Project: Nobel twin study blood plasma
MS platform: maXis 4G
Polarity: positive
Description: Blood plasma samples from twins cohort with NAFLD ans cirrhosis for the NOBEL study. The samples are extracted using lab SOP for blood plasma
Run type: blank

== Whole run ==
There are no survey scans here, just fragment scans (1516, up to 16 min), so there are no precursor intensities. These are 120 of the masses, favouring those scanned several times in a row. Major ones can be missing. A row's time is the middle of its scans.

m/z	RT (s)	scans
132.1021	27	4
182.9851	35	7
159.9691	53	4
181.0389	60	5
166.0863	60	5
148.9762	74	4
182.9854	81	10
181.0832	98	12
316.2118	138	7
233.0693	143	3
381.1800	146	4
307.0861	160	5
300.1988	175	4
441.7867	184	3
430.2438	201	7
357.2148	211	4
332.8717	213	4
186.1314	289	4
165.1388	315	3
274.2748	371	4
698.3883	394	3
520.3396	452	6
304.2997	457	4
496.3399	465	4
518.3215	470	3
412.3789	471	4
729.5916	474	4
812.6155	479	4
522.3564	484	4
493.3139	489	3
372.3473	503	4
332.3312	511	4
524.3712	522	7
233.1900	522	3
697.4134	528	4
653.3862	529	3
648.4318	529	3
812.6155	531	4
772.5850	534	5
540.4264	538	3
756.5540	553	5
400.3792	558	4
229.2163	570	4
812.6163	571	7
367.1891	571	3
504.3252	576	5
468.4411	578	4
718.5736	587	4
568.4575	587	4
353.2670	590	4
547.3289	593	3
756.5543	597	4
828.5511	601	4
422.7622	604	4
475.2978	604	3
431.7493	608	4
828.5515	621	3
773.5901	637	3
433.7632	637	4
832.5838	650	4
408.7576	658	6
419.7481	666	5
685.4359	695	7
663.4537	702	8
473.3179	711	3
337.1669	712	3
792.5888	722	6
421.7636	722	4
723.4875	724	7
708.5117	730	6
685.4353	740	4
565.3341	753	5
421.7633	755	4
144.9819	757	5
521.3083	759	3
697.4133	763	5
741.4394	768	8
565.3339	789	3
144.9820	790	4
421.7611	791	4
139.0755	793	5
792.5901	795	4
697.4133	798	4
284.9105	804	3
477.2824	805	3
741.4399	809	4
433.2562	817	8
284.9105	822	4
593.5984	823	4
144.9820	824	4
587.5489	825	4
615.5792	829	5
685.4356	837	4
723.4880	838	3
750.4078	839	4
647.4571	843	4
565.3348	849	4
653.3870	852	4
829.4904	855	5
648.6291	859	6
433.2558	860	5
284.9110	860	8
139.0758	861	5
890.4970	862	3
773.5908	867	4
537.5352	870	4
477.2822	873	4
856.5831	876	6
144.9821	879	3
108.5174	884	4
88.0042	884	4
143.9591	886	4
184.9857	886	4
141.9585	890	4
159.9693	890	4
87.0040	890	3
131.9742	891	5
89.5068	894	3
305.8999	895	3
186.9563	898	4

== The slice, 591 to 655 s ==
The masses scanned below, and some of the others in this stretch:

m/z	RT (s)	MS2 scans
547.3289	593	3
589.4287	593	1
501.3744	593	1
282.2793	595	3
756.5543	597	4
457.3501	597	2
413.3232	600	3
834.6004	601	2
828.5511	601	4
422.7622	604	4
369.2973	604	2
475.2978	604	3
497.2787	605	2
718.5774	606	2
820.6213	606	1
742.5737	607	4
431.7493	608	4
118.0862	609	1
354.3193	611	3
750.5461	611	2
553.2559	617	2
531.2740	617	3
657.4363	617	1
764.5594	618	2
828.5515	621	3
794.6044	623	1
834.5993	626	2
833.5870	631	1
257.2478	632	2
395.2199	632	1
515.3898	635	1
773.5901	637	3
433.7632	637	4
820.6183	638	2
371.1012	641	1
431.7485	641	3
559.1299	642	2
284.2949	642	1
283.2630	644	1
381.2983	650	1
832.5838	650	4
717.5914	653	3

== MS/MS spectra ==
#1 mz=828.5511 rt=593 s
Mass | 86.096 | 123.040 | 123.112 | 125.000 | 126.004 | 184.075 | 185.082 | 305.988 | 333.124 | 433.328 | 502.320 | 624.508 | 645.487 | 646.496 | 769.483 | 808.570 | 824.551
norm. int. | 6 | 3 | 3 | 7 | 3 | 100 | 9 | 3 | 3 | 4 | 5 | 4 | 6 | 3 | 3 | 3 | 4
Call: The ion is C46H80NNaO8P+. This ion alone may not settle the call. Estimated probability 0.96.
Peaks:
  184.075 C12H10NO+
  86.096 C5H12N+

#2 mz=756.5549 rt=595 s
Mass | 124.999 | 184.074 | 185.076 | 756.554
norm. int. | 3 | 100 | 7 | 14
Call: Likely formula C42H78NO8P ([M+H]+, ion C42H79NO8P+). Estimated probability 0.98. Class: Glycerophospholipids.
Peaks:
  756.554 precursor
  184.074 C5H15NO4P+

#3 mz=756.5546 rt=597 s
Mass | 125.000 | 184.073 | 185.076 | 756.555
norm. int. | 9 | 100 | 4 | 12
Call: PC 34:3, C42H78NO8P, [M+H]+; phosphatidylcholine by its class-specific fragments.
Peaks:
  756.555 precursor
  184.073 C5H15NO4P+
  125.000 C2H6O4P+

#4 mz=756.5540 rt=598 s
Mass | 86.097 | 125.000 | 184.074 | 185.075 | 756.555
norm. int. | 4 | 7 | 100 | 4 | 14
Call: PC 34:3, C42H78NO8P, [M+H]+; phosphatidylcholine by its class-specific fragments.
Peaks:
  756.555 precursor
  184.074 C5H15NO4P+
  125.000 C2H6O4P+

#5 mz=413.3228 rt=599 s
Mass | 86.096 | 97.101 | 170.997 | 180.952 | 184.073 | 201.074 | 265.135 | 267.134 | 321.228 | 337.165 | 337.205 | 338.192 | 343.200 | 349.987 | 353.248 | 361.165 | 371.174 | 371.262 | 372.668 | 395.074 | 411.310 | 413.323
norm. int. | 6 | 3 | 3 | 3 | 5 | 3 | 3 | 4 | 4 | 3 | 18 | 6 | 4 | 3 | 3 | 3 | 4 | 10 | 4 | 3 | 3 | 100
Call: Formula: undetermined. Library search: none.

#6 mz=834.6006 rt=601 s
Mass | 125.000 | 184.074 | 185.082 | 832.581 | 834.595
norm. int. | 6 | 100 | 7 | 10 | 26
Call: Level 3: PC 40:6 | C48H84NO8P | [M+H]+.
Peaks:
  834.595 precursor
  185.082 C9H13O4+
  184.074 C5H15NO4P+
  125.000 C2H6O4P+

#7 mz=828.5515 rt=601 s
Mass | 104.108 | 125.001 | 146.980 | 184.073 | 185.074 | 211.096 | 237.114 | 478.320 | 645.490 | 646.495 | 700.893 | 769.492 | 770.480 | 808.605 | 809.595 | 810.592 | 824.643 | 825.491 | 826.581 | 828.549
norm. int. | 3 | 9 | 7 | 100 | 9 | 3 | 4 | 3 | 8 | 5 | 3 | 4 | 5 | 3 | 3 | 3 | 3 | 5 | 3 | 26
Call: The ion is C46H80NNaO8P+. This ion alone may not settle the call. Estimated probability 0.97.
Peaks:
  828.549 precursor
  645.490 C43H65O4+

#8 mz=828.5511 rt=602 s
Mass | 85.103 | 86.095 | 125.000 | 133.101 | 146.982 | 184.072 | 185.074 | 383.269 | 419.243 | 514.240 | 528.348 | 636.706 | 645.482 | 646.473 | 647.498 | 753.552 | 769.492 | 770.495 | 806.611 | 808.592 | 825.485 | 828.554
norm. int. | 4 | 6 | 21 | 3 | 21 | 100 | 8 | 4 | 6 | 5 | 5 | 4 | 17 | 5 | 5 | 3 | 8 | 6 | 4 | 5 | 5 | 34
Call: The ion is C46H80NNaO8P+. Estimated probability 0.94. Class: Glycerophospholipids. This ion alone may not settle the call.
Peaks:
  828.554 precursor
  146.982 C2H5NaO4P+

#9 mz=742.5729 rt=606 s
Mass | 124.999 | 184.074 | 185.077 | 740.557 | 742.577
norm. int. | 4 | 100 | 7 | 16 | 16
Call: Level 3: PC O-34:3 | C42H80NO7P | [M+H]+.
Peaks:
  742.577 precursor
  184.074 C5H15NO4P+

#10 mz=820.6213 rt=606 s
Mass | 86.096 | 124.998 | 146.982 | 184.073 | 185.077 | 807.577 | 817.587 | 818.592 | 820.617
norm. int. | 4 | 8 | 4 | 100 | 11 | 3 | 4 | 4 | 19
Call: Likely formula C48H86NO7P ([M+H]+, ion C48H87NO7P+). A better scan would help confirm this. Estimated probability 0.79.
Peaks:
  820.617 precursor
  184.073 C5H15NO4P+
  86.096 C5H12N+

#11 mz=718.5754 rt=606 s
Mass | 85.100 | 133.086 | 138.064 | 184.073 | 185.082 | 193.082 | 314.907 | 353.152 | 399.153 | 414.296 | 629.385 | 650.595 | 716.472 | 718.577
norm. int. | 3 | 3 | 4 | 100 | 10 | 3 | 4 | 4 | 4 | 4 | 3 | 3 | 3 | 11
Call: Lipid: PC O-32:1 (C40H80NO7P, [M+H]+).
Peaks:
  718.577 precursor
  185.082 C9H13O4+
  184.073 C5H15NO4P+

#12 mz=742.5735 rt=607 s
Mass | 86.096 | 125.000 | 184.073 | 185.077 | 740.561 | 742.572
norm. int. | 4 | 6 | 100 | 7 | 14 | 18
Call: ether phosphatidylcholine; PC O-34:3; C42H80NO7P; [M+H]+.
Peaks:
  742.572 precursor
  184.073 C5H15NO4P+
  125.000 C2H6O4P+
  86.096 C5H12N+

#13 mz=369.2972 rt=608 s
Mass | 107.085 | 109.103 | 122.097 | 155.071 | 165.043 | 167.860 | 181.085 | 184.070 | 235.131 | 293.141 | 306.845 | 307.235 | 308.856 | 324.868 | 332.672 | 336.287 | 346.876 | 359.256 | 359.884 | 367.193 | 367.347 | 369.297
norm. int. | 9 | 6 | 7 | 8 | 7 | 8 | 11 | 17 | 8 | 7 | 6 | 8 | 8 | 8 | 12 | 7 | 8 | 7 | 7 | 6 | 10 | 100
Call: Formula: undetermined. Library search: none.

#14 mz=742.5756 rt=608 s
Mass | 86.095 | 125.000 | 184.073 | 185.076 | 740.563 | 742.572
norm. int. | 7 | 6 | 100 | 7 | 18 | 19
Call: [M+H]+ of PC O-34:3, C42H80NO7P (rule-based lipid annotation).
Peaks:
  742.572 precursor
  184.073 C5H15NO4P+
  125.000 C2H6O4P+
  86.095 C5H12N+

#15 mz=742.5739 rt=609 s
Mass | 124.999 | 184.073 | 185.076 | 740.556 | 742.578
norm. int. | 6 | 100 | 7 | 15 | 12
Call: [M+H]+ of PC O-34:3, C42H80NO7P (rule-based lipid annotation).
Peaks:
  742.578 precursor
  184.073 C5H15NO4P+

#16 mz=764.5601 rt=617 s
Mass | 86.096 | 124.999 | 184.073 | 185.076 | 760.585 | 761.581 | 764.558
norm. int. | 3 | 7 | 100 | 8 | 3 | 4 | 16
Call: ether phosphatidylcholine; PC O-36:6; C44H78NO7P; [M+H]+.
Peaks:
  764.558 precursor
  184.073 C5H15NO4P+
  124.999 C2H6O4P+

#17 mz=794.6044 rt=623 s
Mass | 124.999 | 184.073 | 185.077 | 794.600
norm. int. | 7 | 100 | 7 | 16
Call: Lipid: PC O-38:5 (C46H84NO7P, [M+H]+). Only the total of carbons and double bonds is known.
Peaks:
  794.600 precursor
  184.073 C5H15NO4P+
  124.999 C2H6O4P+

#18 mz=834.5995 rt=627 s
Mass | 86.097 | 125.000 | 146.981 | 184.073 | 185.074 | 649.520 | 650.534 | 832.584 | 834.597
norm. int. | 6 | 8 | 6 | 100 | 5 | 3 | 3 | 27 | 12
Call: Lipid PC 40:6 (C48H84NO8P, [M+H]+); chains and positions are not fixed. Estimated probability 0.94.
Peaks:
  834.597 precursor
  184.073 C5H15NO4P+
  125.000 C2H6O4P+
  86.097 C5H12N+

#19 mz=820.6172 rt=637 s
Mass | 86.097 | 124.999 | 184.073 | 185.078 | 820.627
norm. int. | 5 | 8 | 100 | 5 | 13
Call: Likely the lipid PC O-40:6 (C48H86NO7P, [M+H]+). A better scan would help confirm this. Estimated probability 0.85.
Peaks:
  820.627 precursor
  184.073 C5H15NO4P+
  86.097 C5H12N+

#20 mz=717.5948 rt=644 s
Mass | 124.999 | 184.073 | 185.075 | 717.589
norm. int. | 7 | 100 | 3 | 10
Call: Lipid: SM 35:1;O2 (C40H81N2O6P, [M+H]+).
Peaks:
  717.589 precursor
  184.073 C5H15NO4P+

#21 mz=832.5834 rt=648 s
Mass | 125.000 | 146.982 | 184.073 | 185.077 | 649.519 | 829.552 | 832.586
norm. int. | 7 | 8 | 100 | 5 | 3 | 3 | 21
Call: Likely formula C48H82NO8P ([M+H]+, ion C48H83NO8P+). Estimated probability 0.98. Class: Glycerophospholipids.
Peaks:
  832.586 precursor
  184.073 C5H15NO4P+
  125.000 C2H6O4P+

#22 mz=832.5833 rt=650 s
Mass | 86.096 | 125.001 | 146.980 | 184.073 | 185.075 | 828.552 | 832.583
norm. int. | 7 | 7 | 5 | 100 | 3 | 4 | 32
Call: Likely formula C48H82NO8P ([M+H]+, ion C48H83NO8P+). Estimated probability 0.99.
Peaks:
  832.583 precursor
  184.073 C5H15NO4P+
  125.001 C2H6O4P+
  86.096 C5H12N+

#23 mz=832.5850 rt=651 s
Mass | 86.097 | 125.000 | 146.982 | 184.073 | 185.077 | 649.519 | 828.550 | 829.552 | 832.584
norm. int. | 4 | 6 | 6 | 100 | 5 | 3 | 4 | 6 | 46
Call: Likely formula C48H82NO8P ([M+H]+, ion C48H83NO8P+). Estimated probability 0.98. Class: Glycerophospholipids.
Peaks:
  832.584 precursor
  184.073 C5H15NO4P+
  125.000 C2H6O4P+
  86.097 C5H12N+

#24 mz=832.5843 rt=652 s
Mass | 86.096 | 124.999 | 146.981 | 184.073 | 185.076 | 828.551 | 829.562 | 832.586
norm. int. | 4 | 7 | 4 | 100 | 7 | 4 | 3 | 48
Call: Likely formula C48H82NO8P ([M+H]+, ion C48H83NO8P+). Estimated probability 0.98.
Peaks:
  832.586 precursor
  184.073 C5H15NO4P+
  124.999 C2H6O4P+

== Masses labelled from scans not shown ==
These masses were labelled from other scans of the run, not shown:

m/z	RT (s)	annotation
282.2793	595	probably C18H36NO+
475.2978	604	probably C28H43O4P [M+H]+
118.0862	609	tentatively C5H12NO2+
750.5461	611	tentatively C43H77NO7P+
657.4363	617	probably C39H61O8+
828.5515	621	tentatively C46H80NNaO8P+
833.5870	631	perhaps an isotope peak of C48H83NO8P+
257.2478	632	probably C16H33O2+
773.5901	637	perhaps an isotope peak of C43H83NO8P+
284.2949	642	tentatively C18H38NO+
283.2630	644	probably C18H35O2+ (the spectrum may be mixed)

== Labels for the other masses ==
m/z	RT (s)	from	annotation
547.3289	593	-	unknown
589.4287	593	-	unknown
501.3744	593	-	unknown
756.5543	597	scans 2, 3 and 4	PC 34:3, C42H78NO8P [M+H]+
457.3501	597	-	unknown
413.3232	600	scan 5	unknown
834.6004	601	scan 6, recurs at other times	PC 40:6, C48H84NO8P [M+H]+ (perhaps background, or a peak's tail)
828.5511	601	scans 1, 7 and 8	probably C46H80NNaO8P+
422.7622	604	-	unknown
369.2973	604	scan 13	unknown
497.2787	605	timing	probably [M+Na]+ of the molecule that gives 475.2978 (C28H43O4P)
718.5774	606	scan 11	PC O-32:1, C40H80NO7P [M+H]+
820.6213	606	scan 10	probably C48H86NO7P [M+H]+
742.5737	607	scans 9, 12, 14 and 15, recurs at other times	PC O-34:3, C42H80NO7P [M+H]+ (perhaps background, or a peak's tail)
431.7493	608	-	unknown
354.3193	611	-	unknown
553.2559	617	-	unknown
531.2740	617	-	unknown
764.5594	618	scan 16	PC O-36:6, C44H78NO7P [M+H]+
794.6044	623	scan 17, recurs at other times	PC O-38:5, C46H84NO7P [M+H]+ (perhaps background, or a peak's tail)
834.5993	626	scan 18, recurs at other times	PC 40:6, C48H84NO8P [M+H]+ (perhaps background, or a peak's tail)
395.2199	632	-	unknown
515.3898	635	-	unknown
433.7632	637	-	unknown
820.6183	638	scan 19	likely PC O-40:6, C48H86NO7P [M+H]+
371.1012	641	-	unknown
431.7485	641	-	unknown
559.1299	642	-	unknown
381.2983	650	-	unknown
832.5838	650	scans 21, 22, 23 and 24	probably C48H82NO8P [M+H]+
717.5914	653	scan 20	SM 35:1;O2, C40H81N2O6P [M+H]+

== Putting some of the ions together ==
- At 604 s, 2 masses probably come from one molecule, C28H43O4P: 475.2978 [M+H]+ and 497.2787 [M+Na]+.